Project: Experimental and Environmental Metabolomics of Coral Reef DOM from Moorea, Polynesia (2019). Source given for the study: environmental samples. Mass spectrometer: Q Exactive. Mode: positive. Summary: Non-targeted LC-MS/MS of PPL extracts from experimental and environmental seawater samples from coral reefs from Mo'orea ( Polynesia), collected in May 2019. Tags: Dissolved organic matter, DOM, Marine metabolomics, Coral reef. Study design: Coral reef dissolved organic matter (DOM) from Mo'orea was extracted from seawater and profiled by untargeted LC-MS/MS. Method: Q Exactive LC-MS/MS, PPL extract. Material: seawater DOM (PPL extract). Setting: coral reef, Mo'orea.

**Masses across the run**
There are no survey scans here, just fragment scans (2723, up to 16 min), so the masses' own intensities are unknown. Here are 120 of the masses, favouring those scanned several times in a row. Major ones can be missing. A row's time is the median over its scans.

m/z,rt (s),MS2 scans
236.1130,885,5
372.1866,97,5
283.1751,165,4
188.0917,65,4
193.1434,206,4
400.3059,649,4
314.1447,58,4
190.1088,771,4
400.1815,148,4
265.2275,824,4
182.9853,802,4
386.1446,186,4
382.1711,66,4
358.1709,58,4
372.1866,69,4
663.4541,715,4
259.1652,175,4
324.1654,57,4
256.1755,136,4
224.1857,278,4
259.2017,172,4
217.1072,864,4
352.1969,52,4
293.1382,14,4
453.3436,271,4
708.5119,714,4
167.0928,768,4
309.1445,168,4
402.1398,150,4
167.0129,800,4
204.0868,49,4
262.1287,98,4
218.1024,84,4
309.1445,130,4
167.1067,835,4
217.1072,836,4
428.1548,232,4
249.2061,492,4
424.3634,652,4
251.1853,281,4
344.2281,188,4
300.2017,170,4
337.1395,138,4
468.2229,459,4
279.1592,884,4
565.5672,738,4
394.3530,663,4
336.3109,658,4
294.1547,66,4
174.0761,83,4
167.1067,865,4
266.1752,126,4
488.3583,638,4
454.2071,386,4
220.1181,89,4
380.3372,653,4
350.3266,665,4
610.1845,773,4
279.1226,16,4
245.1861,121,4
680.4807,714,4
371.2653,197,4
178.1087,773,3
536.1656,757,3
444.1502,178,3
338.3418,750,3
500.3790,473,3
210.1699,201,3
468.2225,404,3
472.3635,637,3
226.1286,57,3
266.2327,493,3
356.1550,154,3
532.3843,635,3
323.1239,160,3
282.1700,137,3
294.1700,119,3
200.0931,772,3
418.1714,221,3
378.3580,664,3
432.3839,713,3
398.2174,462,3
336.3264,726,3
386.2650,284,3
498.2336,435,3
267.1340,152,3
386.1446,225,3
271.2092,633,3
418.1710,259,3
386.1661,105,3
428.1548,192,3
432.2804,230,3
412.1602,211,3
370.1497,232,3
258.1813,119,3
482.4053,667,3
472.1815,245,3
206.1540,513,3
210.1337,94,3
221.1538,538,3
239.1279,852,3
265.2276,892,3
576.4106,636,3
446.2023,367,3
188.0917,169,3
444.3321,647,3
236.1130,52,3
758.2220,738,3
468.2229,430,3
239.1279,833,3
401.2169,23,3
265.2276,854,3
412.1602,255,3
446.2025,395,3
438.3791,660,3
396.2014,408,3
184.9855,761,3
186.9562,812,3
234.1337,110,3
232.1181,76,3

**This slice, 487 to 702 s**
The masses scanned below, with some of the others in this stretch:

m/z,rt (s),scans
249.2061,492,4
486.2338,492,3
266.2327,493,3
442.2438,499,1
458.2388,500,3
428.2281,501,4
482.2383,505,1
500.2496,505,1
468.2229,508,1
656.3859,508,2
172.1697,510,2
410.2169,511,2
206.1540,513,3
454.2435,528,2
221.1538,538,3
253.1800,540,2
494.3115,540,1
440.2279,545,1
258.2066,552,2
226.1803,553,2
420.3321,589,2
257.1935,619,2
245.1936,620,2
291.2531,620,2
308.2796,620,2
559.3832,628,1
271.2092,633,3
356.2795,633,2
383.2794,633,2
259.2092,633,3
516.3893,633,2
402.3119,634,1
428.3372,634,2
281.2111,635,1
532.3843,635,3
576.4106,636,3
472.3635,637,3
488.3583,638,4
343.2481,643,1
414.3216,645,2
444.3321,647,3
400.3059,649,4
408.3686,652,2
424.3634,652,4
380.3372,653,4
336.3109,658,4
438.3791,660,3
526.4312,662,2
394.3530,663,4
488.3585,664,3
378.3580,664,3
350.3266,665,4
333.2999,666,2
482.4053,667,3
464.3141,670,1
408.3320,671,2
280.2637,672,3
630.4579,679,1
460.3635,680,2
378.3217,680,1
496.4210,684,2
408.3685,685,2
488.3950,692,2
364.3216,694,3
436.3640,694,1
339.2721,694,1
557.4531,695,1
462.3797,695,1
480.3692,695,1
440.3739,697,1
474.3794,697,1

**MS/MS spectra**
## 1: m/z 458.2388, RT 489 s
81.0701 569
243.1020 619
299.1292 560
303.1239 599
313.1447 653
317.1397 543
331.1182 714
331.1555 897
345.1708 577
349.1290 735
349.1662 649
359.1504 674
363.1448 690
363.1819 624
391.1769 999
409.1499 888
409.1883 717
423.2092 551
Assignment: Probably not a sample metabolite as such: calcium adduct ion, CaC17H39N4O6Na+.

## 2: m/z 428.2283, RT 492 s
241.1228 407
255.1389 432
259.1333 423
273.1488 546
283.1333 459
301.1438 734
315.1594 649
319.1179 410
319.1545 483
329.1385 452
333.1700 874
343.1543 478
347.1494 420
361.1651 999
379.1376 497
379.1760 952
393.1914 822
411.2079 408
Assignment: Likely formula C21H30O8 ([M+NH4]+, ion C21H34NO8+).
Assigned peaks:
- 393.1914 C21H29O7+
- 379.1760 C20H27O7+
- 361.1651 C20H25O6+
- 347.1494 C19H23O6+
- 343.1543 C20H23O5+
- 333.1700 C19H25O5+
- 329.1385 C19H21O5+
- 319.1545 C18H23O5+
- 315.1594 C19H23O4+
- 301.1438 C18H21O4+
- 283.1333 C18H19O3+

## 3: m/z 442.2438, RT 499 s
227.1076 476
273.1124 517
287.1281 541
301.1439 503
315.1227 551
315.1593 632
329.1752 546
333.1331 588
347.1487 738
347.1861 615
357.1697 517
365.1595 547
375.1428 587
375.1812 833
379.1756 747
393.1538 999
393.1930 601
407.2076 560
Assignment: Likely formula C22H32O8 ([M+NH4]+, ion C22H36NO8+).
Assigned peaks:
- 407.2076 C22H31O7+
- 379.1756 C20H27O7+
- 375.1812 C21H27O6+
- 365.1595 C19H25O7+
- 357.1697 C21H25O5+
- 347.1861 C20H27O5+
- 347.1487 C19H23O6+
- 329.1752 C20H25O4+
- 315.1593 C19H23O4+
- 227.1076 C15H15O2+

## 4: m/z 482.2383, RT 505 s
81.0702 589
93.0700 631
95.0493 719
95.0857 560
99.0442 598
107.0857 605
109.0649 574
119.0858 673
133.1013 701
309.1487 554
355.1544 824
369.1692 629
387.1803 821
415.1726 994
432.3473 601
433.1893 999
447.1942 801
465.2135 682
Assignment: Likely formula C24H32O9 ([M+NH4]+, ion C24H36NO9+).
Assigned peaks:
- 465.2135 C24H33O9+
- 387.1803 C22H27O6+
- 369.1692 C22H25O5+
- 355.1544 C21H23O5+
- 133.1013 C10H13+
- 119.0858 C9H11+
- 109.0649 C7H9O+
- 107.0857 C8H11+
- 99.0442 C5H7O2+
- 95.0857 C7H11+
- 95.0493 C6H7O+
- 93.0700 C7H9+
- 81.0702 C6H9+

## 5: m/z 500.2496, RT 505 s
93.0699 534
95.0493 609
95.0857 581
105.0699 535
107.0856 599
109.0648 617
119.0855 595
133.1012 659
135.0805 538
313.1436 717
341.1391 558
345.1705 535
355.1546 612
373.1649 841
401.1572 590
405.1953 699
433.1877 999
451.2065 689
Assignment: Likely formula C24H34O10 ([M+NH4]+, ion C24H38NO10+).
Assigned peaks:
- 373.1649 C21H25O6+
- 355.1546 C21H23O5+
- 135.0805 C9H11O+
- 133.1012 C10H13+
- 119.0855 C9H11+
- 109.0648 C7H9O+
- 107.0856 C8H11+
- 105.0699 C8H9+
- 95.0857 C7H11+
- 95.0493 C6H7O+
- 93.0699 C7H9+

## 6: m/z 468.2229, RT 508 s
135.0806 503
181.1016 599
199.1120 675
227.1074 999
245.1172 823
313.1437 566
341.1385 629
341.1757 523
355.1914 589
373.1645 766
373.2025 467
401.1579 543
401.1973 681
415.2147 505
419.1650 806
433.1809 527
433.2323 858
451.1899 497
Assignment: Best ion formula, uncertain: C23H34NO9+.
Ranked candidates for C23H30O9 [M+NH4]+:
- 6-O-Methacryloyltrilobolide, C=C(C)C(=O)OC1C2C(=C)C(=O)OC2C(OC(C)=O)C2(C)C(OC(C)=O)CCC(C)(O)C12 (0.27)
- other (0.73)
Assigned peaks:
- 373.1645 C21H25O6+
- 355.1914 C22H27O4+
- 341.1757 C21H25O4+
- 341.1385 C20H21O5+
- 245.1172 C15H17O3+
- 227.1074 C15H15O2+
- 199.1120 C14H15O+
- 181.1016 C14H13+
- 135.0806 C9H11O+

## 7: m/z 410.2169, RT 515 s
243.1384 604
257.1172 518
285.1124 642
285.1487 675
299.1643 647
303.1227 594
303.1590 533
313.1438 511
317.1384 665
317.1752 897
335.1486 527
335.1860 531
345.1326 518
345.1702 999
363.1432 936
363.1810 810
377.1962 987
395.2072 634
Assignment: Best ion formula, uncertain: C21H32NO7+. Another ion of the same compound would help confirm this.
Assigned peaks:
- 363.1810 C20H27O6+
- 345.1702 C20H25O5+
- 335.1860 C19H27O5+
- 335.1486 C18H23O6+
- 317.1752 C19H25O4+
- 317.1384 C18H21O5+
- 313.1438 C19H21O4+
- 303.1590 C18H23O4+
- 299.1643 C19H23O3+
- 285.1487 C18H21O3+
- 243.1384 C16H19O2+

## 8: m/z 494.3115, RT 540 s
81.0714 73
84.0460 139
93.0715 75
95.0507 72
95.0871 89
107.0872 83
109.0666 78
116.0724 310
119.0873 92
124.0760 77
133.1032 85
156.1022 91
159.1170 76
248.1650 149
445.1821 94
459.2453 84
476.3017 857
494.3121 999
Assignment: Ion formula C27H44NO7+; adduct and structure open. A better scan would help confirm this.
Assigned peaks:
- 494.3121 precursor
- 476.3017 C27H42NO6+
- 248.1650 C15H22NO2+
- 159.1170 C12H15+
- 156.1022 C8H14NO2+
- 124.0760 C7H10NO+

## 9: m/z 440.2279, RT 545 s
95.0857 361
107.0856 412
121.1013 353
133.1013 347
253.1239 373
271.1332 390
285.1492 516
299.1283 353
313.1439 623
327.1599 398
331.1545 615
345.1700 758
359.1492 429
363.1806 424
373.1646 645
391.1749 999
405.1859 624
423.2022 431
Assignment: Likely formula C22H30O8 ([M+NH4]+, ion C22H34NO8+). A better scan would help confirm this.
Assigned peaks:
- 423.2022 C22H31O8+
- 391.1749 C21H27O7+
- 373.1646 C21H25O6+
- 363.1806 C20H27O6+
- 359.1492 C20H23O6+
- 345.1700 C20H25O5+
- 331.1545 C19H23O5+
- 327.1599 C20H23O4+
- 313.1439 C19H21O4+
- 133.1013 C10H13+
- 121.1013 C9H13+
- 107.0856 C8H11+
- 95.0857 C7H11+

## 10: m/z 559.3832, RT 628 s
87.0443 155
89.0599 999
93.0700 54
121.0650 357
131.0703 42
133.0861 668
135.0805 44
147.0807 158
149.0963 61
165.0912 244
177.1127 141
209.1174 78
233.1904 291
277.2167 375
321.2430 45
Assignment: Tentatively Anapoe-X-114, CC(C)(C)CC(C)(C)c1ccc(OCCOCCOCCOCCOCCOCCOCCOCCO)cc1 (C30H54O9, [M+H]+).
Ranked candidates for C30H54O9 [M+H]+:
- Anapoe-X-114, CC(C)(C)CC(C)(C)c1ccc(OCCOCCOCCOCCOCCOCCOCCOCCO)cc1 (0.68)
- other (0.32)
Assigned peaks:
- 321.2430 C20H33O3+
- 277.2167 C18H29O2+
- 233.1904 C16H25O+
- 209.1174 C12H17O3+
- 177.1127 C8H17O4+
- 165.0912 C10H13O2+
- 149.0963 C10H13O+
- 147.0807 C10H11O+
- 135.0805 C9H11O+
- 133.0861 C6H13O3+
- 131.0703 C6H11O3+
- 121.0650 C8H9O+
- 93.0700 C7H9+
- 89.0599 C4H9O2+
- 87.0443 C4H7O2+

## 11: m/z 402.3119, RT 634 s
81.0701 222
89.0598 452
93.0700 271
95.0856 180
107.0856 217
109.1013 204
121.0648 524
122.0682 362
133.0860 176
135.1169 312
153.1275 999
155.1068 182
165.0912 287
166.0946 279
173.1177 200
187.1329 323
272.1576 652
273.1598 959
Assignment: By mass alone: 173.1177 C9H17O3+, 165.0912 C10H13O2+, 155.1068 C9H15O2+, 153.1275 C10H17O+, 135.1169 C10H15+, 133.0860 C6H13O3+, 121.0648 C8H9O+, 109.1013 C8H13+, 107.0856 C8H11+, 95.0856 C7H11+, 93.0700 C7H9+, 89.0598 C4H9O2+, 81.0701 C6H9+. Possible markers: 133.0860 (polyethylene glycol unit), 89.0598 (polyethylene glycol unit).

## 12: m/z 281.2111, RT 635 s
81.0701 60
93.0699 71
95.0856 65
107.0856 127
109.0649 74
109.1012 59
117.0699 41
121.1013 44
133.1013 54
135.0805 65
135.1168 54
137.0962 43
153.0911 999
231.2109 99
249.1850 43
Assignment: Ion formula C17H29O3+; adduct and structure open.
Assigned peaks:
- 249.1850 C16H25O2+
- 153.0911 C9H13O2+
- 137.0962 C9H13O+
- 135.1168 C10H15+
- 135.0805 C9H11O+
- 133.1013 C10H13+
- 121.1013 C9H13+
- 117.0699 C9H9+
- 109.1012 C8H13+
- 109.0649 C7H9O+
- 107.0856 C8H11+
- 95.0856 C7H11+
- 93.0699 C7H9+
- 81.0701 C6H9+

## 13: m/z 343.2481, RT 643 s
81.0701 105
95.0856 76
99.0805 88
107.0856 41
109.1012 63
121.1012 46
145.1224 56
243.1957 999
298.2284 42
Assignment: Best ion formula, uncertain: C19H35O5+.
Assigned peaks:
- 243.1957 C14H27O3+
- 145.1224 C8H17O2+
- 121.1012 C9H13+
- 109.1012 C8H13+
- 107.0856 C8H11+
- 99.0805 C6H11O+
- 95.0856 C7H11+
- 81.0701 C6H9+

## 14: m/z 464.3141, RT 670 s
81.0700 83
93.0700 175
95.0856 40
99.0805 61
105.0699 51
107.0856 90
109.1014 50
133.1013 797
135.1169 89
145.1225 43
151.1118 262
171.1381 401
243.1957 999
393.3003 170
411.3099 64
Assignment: Formula candidates: C23H47NO6P+ 0.72. Top candidate: [M+H]+ of C23H46NO6P. Assuming C23H47NO6P+: fragment formulas: 243.1957 C14H27O3+, 171.1381 C10H19O2+, 151.1118 C10H15O+, 145.1225 C8H17O2+, 135.1169 C10H15+, 133.1013 C10H13+, 109.1014 C8H13+, 107.0856 C8H11+, 105.0699 C8H9+, 99.0805 C6H11O+, 95.0856 C7H11+, 93.0700 C7H9+, 81.0700 C6H9+.

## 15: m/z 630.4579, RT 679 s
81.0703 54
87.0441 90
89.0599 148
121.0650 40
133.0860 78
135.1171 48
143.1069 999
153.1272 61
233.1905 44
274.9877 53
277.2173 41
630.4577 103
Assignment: Formula candidates: C34H64NO9+ 0.70. Assuming C34H64NO9+: peaks explained: 277.2173 C18H29O2+, 233.1905 C16H25O+, 153.1272 C10H17O+, 143.1069 C8H15O2+, 135.1171 C10H15+, 121.0650 C8H9O+, 87.0441 C4H7O2+, 81.0703 C6H9+.

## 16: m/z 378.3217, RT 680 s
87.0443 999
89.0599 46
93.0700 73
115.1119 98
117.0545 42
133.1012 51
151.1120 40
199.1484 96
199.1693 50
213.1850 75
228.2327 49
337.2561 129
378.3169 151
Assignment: Best ion formula, uncertain: C20H44NO5+. A better scan would help confirm this.
Ranked candidates for C20H40O5 [M+NH4]+:
- methyl 2-[2-(2-tridecoxyethoxy)ethoxy]acetate, CCCCCCCCCCCCCOCCOCCOCC(=O)OC (0.20)
- other (0.80)
Assigned peaks:
- 228.2327 C14H30NO+
- 199.1693 C12H23O2+
- 199.1484 C15H19+
- 151.1120 C10H15O+
- 133.1012 C10H13+
- 117.0545 C5H9O3+
- 115.1119 C7H15O+
- 93.0700 C7H9+
- 87.0443 C4H7O2+

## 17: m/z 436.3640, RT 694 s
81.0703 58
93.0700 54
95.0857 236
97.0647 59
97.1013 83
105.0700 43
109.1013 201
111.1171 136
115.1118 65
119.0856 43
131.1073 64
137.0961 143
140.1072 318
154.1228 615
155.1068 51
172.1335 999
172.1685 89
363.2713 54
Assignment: Formula candidates: C23H50NO6+ 0.39. By mass alone: 172.1335 C9H18NO2+, 155.1068 C9H15O2+, 154.1228 C9H16NO+, 140.1072 C8H14NO+, 137.0961 C9H13O+, 115.1118 C7H15O+, 111.1171 C8H15+, 109.1013 C8H13+, 97.1013 C7H13+, 97.0647 C6H9O+, 95.0857 C7H11+, 93.0700 C7H9+, 81.0703 C6H9+.

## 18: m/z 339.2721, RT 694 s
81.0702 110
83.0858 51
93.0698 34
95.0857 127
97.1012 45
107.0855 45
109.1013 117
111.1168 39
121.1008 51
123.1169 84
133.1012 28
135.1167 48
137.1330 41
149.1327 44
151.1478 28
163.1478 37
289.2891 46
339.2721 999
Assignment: Formula candidates: C21H39OS+ 0.68. Assuming C21H39OS+: fragment formulas: 289.2891 C21H37+, 163.1478 C12H19+, 151.1478 C11H19+, 149.1327 C11H17+, 137.1330 C10H17+, 135.1167 C10H15+, 133.1012 C10H13+, 123.1169 C9H15+, 121.1008 C9H13+, 111.1168 C8H15+, 109.1013 C8H13+, 107.0855 C8H11+, 97.1012 C7H13+, 95.0857 C7H11+, 93.0698 C7H9+, 83.0858 C6H11+, 81.0702 C6H9+.

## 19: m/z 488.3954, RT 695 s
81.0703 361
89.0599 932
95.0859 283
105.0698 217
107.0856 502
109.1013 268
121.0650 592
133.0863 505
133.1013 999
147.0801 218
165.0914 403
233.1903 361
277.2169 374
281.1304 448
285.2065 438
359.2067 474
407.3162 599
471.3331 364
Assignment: Best ion formula, uncertain: C27H54NO6+.
Assigned peaks:
- 407.3162 C25H43O4+
- 285.2065 C16H29O4+
- 233.1903 C16H25O+
- 165.0914 C10H13O2+
- 147.0801 C10H11O+
- 133.1013 C10H13+
- 121.0650 C8H9O+
- 109.1013 C8H13+
- 107.0856 C8H11+
- 105.0698 C8H9+
- 95.0859 C7H11+
- 81.0703 C6H9+

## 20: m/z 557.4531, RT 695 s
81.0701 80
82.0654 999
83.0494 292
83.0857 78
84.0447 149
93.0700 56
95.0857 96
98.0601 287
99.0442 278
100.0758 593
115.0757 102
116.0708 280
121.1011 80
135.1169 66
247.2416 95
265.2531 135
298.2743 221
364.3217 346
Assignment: Best ion formula, uncertain: C31H61N2O6+.
Assigned peaks:
- 364.3217 C23H42NO2+
- 298.2743 C18H36NO2+
- 265.2531 C18H33O+
- 247.2416 C18H31+
- 135.1169 C10H15+
- 121.1011 C9H13+
- 116.0708 C5H10NO2+
- 115.0757 C6H11O2+
- 100.0758 C5H10NO+
- 99.0442 C5H7O2+
- 98.0601 C5H8NO+
- 95.0857 C7H11+
- 93.0700 C7H9+
- 84.0447 C4H6NO+
- 83.0857 C6H11+
- 83.0494 C5H7O+
- 82.0654 C5H8N+
- 81.0701 C6H9+

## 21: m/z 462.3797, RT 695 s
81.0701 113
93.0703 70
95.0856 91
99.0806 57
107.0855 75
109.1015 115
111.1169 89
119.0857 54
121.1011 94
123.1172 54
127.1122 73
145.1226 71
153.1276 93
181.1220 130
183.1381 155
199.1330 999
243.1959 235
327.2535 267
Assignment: Best ion formula, uncertain: C25H52NO6+. Another ion of the same compound would help confirm this.
Assigned peaks:
- 243.1959 C14H27O3+
- 199.1330 C11H19O3+
- 183.1381 C11H19O2+
- 181.1220 C11H17O2+
- 153.1276 C10H17O+
- 145.1226 C8H17O2+
- 127.1122 C8H15O+
- 123.1172 C9H15+
- 121.1011 C9H13+
- 119.0857 C9H11+
- 111.1169 C8H15+
- 109.1015 C8H13+
- 107.0855 C8H11+
- 99.0806 C6H11O+
- 95.0856 C7H11+
- 93.0703 C7H9+
- 81.0701 C6H9+

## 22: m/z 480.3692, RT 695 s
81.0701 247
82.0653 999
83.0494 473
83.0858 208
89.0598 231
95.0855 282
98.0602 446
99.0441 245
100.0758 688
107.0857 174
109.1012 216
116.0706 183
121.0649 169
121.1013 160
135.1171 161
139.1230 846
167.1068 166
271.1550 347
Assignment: By mass alone: 167.1068 C10H15O2+, 139.1230 C8H15N2+, 135.1171 C10H15+, 121.1013 C9H13+, 121.0649 C8H9O+, 116.0706 C5H10NO2+, 109.1012 C8H13+, 107.0857 C8H11+, 100.0758 C5H10NO+, 99.0441 C5H7O2+, 98.0602 C5H8NO+, 95.0855 C7H11+, 89.0598 C4H9O2+, 83.0858 C6H11+, 83.0494 C5H7O+, 82.0653 C5H8N+, 81.0701 C6H9+. Possible markers: 89.0598 (polyethylene glycol unit).

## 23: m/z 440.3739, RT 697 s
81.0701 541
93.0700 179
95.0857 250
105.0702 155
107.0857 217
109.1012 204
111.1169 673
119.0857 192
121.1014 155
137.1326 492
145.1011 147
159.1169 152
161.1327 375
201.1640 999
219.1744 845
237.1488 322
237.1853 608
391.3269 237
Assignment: Ion formula C26H50NO4+; adduct and structure open.
Assigned peaks:
- 237.1853 C15H25O2+
- 237.1488 C14H21O3+
- 219.1744 C15H23O+
- 201.1640 C15H21+
- 161.1327 C12H17+
- 159.1169 C12H15+
- 145.1011 C11H13+
- 137.1326 C10H17+
- 121.1014 C9H13+
- 119.0857 C9H11+
- 111.1169 C8H15+
- 109.1012 C8H13+
- 107.0857 C8H11+
- 105.0702 C8H9+
- 95.0857 C7H11+
- 93.0700 C7H9+
- 81.0701 C6H9+

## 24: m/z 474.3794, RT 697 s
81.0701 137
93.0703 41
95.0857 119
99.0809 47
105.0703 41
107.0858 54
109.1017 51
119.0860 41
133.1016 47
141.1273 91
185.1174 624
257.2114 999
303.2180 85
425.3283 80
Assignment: Likely formula C26H48O6 ([M+NH4]+, ion C26H52NO6+). A better scan would help confirm this.
Assigned peaks:
- 257.2114 C15H29O3+
- 185.1174 C10H17O3+
- 141.1273 C9H17O+
- 133.1016 C10H13+
- 119.0860 C9H11+
- 109.1017 C8H13+
- 107.0858 C8H11+
- 105.0703 C8H9+
- 99.0809 C6H11O+
- 95.0857 C7H11+
- 93.0703 C7H9+
- 81.0701 C6H9+

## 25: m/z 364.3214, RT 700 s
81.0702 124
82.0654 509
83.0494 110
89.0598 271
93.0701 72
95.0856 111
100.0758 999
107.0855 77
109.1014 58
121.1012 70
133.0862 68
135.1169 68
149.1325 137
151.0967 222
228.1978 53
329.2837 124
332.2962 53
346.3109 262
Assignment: Ion formula C23H42NO2+; adduct and structure open.
Assigned peaks:
- 346.3109 C23H40NO+
- 329.2837 C23H37O+
- 149.1325 C11H17+
- 135.1169 C10H15+
- 121.1012 C9H13+
- 109.1014 C8H13+
- 107.0855 C8H11+
- 100.0758 C5H10NO+
- 95.0856 C7H11+
- 93.0701 C7H9+
- 83.0494 C5H7O+
- 82.0654 C5H8N+
- 81.0702 C6H9+

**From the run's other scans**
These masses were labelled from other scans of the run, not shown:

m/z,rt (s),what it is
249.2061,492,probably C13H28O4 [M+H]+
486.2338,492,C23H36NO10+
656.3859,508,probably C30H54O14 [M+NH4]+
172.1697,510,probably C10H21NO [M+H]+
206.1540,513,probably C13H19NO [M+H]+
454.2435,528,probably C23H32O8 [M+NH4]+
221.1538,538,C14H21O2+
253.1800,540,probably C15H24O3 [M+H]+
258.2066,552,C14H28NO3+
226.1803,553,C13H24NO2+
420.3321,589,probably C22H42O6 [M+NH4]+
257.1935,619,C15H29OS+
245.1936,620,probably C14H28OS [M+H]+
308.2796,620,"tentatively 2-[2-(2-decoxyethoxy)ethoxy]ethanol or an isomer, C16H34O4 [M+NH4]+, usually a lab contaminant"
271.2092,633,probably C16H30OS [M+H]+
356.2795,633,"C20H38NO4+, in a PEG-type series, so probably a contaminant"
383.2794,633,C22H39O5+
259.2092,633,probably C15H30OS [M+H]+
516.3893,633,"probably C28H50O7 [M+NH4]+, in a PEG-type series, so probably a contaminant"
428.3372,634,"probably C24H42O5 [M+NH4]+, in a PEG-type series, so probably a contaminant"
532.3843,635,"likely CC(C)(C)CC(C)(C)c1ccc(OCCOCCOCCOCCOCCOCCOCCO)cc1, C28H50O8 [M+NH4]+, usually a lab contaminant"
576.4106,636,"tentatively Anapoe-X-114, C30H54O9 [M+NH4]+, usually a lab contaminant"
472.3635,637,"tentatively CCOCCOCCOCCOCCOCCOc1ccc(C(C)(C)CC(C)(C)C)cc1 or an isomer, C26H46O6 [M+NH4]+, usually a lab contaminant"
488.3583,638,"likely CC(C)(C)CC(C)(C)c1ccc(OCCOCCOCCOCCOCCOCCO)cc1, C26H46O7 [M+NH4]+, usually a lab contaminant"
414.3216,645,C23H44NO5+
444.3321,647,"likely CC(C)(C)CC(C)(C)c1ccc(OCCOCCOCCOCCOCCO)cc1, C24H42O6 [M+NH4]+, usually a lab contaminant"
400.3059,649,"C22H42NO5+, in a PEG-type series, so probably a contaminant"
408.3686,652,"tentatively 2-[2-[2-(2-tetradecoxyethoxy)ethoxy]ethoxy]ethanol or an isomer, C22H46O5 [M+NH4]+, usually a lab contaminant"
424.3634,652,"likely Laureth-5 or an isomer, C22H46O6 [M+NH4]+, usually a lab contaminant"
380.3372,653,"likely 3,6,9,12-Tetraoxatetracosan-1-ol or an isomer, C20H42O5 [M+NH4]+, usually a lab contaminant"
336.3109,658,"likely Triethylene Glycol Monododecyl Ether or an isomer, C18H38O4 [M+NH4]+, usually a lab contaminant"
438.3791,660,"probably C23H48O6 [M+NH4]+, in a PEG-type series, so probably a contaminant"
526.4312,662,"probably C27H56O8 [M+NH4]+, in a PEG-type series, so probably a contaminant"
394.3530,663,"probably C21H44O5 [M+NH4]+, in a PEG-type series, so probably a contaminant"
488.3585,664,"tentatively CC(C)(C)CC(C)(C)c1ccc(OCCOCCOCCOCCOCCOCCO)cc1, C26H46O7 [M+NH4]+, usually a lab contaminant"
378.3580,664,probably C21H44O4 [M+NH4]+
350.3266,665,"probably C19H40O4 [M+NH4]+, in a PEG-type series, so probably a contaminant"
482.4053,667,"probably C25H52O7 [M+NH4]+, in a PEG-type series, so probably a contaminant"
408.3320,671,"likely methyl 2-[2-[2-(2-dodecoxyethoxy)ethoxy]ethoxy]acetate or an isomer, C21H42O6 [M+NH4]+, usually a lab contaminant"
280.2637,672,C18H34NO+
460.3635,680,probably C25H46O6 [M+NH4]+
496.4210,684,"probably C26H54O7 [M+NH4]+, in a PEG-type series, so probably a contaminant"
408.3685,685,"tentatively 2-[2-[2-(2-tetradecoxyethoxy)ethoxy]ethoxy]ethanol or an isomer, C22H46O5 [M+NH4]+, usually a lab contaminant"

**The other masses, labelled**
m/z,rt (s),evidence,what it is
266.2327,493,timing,probably [M+NH4]+ of the molecule that gives 249.2061 (C13H28O4)
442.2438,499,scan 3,probably C22H32O8 [M+NH4]+
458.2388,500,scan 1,probably a calcium adduct ion
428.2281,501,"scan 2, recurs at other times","probably C21H30O8 [M+NH4]+ (perhaps background, or a peak's tail)"
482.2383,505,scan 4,probably C24H32O9 [M+NH4]+
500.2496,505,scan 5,probably C24H34O10 [M+NH4]+
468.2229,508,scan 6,tentatively C23H34NO9+
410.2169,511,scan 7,tentatively C21H32NO7+
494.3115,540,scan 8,probably C27H44NO7+
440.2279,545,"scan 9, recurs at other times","probably C22H30O8 [M+NH4]+ (perhaps background, or a peak's tail)"
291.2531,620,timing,"probably [M+H]+ of the molecule that gives 308.2796 (tentatively 2-[2-(2-decoxyethoxy)ethoxy]ethanol or an isomer), usually a lab contaminant"
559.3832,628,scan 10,"tentatively Anapoe-X-114, C30H54O9 [M+H]+, usually a lab contaminant"
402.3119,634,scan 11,unlabelled
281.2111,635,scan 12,C17H29O3+
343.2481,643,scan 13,tentatively C19H35O5+
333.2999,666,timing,"probably [M+H]+ of the molecule that gives 350.3266 (C19H40O4), in a PEG-type series, so probably a contaminant"
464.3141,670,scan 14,unlabelled
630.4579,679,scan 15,unlabelled
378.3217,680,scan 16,tentatively C20H44NO5+
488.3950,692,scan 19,tentatively C27H54NO6+
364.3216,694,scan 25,C23H42NO2+
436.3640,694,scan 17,unlabelled
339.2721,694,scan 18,unlabelled
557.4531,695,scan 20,tentatively C31H61N2O6+
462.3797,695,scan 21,tentatively C25H52NO6+
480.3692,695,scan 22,unlabelled
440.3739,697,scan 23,C26H50NO4+
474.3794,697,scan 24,probably C26H48O6 [M+NH4]+

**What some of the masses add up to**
- At 492 s, 2 masses probably come from one molecule, C13H28O4: 249.2061 [M+H]+ and 266.2327 [M+NH4]+.
- At 620 s, 2 masses probably come from one molecule, tentatively 2-[2-(2-decoxyethoxy)ethoxy]ethanol or an isomer (C16H34O4), usually a lab contaminant: 308.2796 [M+NH4]+ and 291.2531 [M+H]+.
- At 665 s, 2 masses probably come from one molecule, C19H40O4, in a PEG-type series, so probably a contaminant: 350.3266 [M+NH4]+ and 333.2999 [M+H]+.